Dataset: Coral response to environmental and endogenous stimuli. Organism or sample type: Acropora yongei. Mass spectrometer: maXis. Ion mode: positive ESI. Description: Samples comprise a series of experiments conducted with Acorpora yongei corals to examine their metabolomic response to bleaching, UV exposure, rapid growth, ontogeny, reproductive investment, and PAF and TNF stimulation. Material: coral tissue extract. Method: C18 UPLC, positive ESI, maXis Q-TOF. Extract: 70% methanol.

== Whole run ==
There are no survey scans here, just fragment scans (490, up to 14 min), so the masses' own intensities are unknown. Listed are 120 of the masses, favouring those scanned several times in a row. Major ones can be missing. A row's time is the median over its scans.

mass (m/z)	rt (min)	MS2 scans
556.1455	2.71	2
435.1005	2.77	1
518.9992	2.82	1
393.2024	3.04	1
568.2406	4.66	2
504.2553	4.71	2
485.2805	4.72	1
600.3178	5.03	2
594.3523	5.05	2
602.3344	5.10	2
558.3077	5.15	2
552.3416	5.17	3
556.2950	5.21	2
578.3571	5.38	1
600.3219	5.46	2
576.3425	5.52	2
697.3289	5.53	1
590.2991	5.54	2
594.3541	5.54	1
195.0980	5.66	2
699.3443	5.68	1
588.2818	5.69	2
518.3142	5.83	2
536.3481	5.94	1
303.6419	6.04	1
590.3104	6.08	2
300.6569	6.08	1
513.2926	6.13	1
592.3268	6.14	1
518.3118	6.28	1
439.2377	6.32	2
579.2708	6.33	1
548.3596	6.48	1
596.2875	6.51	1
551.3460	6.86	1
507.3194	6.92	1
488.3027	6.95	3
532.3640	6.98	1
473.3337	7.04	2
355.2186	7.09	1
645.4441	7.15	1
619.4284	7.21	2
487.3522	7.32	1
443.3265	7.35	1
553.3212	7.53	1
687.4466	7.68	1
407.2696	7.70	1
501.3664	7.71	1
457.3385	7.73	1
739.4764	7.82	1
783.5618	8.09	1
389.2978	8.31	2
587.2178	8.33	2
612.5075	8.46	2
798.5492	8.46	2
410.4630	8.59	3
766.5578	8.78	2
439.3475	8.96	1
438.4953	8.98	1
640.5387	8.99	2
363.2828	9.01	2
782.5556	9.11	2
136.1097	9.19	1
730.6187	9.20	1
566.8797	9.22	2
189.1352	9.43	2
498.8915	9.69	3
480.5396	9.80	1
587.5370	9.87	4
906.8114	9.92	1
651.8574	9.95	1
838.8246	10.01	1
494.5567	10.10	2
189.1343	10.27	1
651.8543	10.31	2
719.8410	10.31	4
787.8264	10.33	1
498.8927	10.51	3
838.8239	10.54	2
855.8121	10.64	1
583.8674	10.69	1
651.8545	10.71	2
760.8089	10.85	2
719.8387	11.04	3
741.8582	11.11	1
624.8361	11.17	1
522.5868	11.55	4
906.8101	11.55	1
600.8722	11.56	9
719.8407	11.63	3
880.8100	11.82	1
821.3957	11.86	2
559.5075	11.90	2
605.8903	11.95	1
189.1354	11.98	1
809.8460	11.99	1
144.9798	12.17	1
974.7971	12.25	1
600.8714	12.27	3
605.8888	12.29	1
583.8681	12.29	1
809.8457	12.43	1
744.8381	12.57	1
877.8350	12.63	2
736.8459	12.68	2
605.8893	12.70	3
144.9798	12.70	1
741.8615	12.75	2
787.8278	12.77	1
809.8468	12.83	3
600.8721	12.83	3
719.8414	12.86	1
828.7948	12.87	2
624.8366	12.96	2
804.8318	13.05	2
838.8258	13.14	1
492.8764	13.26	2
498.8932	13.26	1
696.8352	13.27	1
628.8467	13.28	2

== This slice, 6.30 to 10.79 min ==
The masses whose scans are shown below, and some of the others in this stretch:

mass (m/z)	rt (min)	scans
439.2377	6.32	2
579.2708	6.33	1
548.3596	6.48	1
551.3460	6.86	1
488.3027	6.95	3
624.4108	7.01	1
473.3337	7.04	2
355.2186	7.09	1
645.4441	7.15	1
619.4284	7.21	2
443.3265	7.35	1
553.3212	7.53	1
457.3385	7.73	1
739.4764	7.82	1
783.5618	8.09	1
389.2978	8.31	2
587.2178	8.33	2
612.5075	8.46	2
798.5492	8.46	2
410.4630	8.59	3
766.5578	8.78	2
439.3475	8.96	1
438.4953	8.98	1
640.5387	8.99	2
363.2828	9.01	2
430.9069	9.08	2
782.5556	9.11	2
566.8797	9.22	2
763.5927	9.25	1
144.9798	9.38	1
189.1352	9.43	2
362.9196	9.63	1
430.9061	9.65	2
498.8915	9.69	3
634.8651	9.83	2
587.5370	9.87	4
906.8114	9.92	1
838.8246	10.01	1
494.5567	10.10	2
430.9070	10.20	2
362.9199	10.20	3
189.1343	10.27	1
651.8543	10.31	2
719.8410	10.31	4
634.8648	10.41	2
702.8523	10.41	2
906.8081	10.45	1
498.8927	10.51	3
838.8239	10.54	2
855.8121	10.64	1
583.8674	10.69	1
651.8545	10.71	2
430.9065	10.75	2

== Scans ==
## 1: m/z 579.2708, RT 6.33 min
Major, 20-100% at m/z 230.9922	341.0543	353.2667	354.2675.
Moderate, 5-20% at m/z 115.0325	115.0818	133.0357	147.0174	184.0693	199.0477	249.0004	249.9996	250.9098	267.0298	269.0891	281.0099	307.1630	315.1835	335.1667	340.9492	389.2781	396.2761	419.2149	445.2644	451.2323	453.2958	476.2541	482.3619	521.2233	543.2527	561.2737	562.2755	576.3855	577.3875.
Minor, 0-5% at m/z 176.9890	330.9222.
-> Best ion formula, uncertain: C28H45NaO9P+. This ion alone may not settle the call. Estimated probability 0.83.

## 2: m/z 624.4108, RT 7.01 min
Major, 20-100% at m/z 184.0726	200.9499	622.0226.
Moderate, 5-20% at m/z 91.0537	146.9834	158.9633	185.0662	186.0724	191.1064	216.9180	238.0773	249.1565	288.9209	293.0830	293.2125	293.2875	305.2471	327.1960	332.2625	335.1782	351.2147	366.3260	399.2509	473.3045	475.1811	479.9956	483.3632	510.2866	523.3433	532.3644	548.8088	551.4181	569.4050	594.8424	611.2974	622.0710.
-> Best ion formula, uncertain: C34H59NO7P+. This scan alone may not settle the call.

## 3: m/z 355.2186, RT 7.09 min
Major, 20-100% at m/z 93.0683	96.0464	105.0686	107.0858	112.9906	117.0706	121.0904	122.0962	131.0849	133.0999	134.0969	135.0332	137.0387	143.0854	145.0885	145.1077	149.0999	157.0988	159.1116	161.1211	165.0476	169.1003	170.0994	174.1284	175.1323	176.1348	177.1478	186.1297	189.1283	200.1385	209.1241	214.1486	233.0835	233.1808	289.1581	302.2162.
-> C22H28FN2O+; most likely C22H27FN2O as [M+H]+. No structure assigned. This scan alone may not settle the call. Estimated probability 0.79.
Candidates for C22H27FN2O [M+H]+, with the chance of each: CCC(=O)N(c1ccc(F)cc1)C1CCN(CCc2ccccc2)CC1 (0.34); CCC(=O)N(c1ccccc1F)C1CCN(CCc2ccccc2)CC1 (0.03); something else (0.63)

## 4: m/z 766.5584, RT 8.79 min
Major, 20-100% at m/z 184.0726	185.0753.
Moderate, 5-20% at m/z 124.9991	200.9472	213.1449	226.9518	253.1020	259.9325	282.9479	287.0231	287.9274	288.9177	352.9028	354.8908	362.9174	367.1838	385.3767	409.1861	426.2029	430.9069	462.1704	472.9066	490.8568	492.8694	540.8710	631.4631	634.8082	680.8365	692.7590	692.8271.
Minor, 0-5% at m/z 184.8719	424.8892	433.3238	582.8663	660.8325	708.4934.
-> Tentatively the lipid PC 32:0;O2 (C40H80NO10P, [M+H]+). This scan alone may not settle the call. Estimated probability 0.64.

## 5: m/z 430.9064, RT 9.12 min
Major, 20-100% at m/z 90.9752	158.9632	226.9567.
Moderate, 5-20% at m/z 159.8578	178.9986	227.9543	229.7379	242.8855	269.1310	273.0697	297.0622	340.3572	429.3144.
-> Reads as inorganic or metal-containing ion. Estimated probability 0.80.

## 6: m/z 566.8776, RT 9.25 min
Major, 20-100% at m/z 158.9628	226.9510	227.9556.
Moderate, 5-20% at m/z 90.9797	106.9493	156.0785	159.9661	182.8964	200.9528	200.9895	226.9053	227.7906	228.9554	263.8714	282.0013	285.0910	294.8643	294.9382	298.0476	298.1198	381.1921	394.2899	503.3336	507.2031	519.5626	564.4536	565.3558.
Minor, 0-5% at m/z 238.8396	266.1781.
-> Reads as inorganic or metal-containing ion. This scan alone may not settle the call. Estimated probability 0.67.

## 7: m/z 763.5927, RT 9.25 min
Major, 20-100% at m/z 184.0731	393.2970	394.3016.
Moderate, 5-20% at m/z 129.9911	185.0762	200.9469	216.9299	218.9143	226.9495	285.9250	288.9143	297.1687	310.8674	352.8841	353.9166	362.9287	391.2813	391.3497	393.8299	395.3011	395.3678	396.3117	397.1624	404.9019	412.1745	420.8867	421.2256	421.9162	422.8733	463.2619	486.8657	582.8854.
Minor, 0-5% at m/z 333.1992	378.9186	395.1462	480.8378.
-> Best ion formula, uncertain: C41H84N2O8P+. This scan alone may not settle the call.

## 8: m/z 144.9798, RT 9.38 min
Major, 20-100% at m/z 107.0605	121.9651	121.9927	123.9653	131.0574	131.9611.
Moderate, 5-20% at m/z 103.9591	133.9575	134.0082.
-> Reads as inorganic or metal-containing ion. Estimated probability 0.80.

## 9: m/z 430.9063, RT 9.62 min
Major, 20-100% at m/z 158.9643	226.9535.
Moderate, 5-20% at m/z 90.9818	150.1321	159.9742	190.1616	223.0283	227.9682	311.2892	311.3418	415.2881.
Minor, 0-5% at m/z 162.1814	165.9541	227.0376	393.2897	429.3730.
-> Reads as inorganic or metal-containing ion. This scan alone may not settle the call. Estimated probability 0.69.

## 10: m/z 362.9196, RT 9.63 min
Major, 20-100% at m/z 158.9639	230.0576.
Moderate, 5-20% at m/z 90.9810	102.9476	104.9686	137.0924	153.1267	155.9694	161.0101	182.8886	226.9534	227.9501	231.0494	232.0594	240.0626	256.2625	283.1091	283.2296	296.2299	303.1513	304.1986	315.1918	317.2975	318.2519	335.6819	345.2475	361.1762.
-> Reads as inorganic or metal-containing ion. This scan alone may not settle the call. Estimated probability 0.71.

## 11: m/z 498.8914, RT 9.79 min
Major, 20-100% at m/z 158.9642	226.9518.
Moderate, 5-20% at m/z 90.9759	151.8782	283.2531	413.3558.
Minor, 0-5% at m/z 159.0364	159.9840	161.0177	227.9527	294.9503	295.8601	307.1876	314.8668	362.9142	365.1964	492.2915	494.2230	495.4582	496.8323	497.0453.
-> Reads as inorganic or metal-containing ion. Estimated probability 0.80.

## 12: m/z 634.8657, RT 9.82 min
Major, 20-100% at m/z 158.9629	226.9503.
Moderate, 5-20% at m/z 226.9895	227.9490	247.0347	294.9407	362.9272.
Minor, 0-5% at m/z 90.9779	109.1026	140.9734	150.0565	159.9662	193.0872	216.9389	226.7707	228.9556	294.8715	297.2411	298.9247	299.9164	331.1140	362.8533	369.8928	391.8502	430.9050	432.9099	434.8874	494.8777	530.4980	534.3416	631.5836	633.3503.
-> Reads as inorganic or metal-containing ion. Estimated probability 0.80.

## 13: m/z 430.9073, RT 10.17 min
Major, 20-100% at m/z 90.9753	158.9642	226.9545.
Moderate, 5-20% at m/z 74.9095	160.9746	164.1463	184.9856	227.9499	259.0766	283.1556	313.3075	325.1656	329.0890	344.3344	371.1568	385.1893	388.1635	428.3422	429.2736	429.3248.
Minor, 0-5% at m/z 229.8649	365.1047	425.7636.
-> Reads as inorganic or metal-containing ion. Estimated probability 0.80.

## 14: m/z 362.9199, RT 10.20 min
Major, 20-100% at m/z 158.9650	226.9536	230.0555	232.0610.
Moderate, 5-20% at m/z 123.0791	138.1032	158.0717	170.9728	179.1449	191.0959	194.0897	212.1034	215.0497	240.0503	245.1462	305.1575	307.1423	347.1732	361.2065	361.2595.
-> Reads as inorganic or metal-containing ion. This scan alone may not settle the call. Estimated probability 0.68.

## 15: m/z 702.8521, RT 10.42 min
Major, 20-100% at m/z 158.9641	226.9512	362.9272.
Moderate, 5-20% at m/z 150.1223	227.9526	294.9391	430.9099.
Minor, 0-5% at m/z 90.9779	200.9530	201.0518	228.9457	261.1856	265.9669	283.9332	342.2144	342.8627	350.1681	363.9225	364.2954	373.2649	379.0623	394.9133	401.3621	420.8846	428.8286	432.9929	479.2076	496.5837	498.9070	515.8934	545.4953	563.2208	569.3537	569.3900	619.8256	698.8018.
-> Reads as salt cluster ion (C7H14O21P2Na9+). This scan alone may not settle the call. Estimated probability 0.74.

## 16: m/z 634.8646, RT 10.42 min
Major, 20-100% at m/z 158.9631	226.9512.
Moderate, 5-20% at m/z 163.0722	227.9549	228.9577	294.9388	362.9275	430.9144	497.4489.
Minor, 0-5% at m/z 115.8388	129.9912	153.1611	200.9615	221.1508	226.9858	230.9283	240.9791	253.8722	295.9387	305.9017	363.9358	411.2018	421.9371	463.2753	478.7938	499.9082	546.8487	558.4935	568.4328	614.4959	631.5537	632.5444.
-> Reads as inorganic or metal-containing ion. Estimated probability 0.80.

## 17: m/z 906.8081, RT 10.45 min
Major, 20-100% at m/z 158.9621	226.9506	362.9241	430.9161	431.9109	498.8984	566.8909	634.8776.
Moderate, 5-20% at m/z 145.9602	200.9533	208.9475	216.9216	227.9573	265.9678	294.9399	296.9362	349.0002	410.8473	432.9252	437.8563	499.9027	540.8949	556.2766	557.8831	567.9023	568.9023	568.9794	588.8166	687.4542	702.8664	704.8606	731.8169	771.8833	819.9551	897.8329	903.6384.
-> Reads as salt cluster ion (C10H15O27S2Na12+). This scan alone may not settle the call. Estimated probability 0.61.

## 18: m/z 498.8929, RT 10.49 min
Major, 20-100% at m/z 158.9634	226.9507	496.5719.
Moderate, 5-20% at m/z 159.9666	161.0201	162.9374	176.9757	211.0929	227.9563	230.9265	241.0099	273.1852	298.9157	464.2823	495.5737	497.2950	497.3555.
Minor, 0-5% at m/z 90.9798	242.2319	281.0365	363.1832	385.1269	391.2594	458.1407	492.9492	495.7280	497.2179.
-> Reads as inorganic or metal-containing ion. This scan alone may not settle the call. Estimated probability 0.58.

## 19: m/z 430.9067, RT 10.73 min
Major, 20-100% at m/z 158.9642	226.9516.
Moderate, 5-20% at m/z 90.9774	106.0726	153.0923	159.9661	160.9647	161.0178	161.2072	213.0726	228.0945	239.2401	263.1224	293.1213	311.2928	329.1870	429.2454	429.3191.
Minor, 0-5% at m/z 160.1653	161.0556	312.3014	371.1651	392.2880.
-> Reads as inorganic or metal-containing ion. Estimated probability 0.80.

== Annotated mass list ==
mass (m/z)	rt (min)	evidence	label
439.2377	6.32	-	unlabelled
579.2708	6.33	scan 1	tentatively C28H45NaO9P+
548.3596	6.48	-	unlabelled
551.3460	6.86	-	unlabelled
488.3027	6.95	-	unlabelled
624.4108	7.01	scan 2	tentatively C34H59NO7P+
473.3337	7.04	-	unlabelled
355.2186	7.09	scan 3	probably C22H27FN2O [M+H]+
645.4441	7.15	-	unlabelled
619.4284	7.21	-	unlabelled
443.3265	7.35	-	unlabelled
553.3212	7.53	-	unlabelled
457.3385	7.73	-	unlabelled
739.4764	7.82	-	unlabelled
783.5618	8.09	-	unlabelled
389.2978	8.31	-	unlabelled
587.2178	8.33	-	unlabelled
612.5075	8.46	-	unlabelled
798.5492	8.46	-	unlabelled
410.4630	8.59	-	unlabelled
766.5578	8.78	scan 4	tentatively PC 32:0;O2, C40H80NO10P [M+H]+
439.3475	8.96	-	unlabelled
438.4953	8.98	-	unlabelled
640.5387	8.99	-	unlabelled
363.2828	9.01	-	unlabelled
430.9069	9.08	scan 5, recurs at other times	probably an inorganic or metal-containing ion (perhaps background, or a peak's tail)
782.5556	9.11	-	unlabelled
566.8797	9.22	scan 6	probably an inorganic or metal-containing ion
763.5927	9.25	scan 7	tentatively C41H84N2O8P+
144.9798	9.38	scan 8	probably an inorganic or metal-containing ion
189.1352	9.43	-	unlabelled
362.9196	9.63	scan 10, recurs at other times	probably an inorganic or metal-containing ion (perhaps background, or a peak's tail)
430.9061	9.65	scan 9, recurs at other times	probably an inorganic or metal-containing ion (perhaps background, or a peak's tail)
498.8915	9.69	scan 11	probably an inorganic or metal-containing ion
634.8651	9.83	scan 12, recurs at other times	probably an inorganic or metal-containing ion (perhaps background, or a peak's tail)
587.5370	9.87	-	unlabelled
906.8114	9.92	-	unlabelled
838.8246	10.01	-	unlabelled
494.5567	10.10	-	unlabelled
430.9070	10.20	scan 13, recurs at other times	probably an inorganic or metal-containing ion (perhaps background, or a peak's tail)
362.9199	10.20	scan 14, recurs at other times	probably an inorganic or metal-containing ion (perhaps background, or a peak's tail)
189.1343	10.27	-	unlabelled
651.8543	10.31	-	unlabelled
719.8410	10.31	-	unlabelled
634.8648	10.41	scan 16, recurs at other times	probably an inorganic or metal-containing ion (perhaps background, or a peak's tail)
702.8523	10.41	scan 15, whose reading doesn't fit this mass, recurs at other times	unlabelled (perhaps background, or a peak's tail)
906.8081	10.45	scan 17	probably a salt cluster ion
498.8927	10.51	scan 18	probably an inorganic or metal-containing ion
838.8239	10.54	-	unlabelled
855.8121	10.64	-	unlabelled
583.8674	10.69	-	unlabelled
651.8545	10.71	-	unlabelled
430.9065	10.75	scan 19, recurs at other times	probably an inorganic or metal-containing ion (perhaps background, or a peak's tail)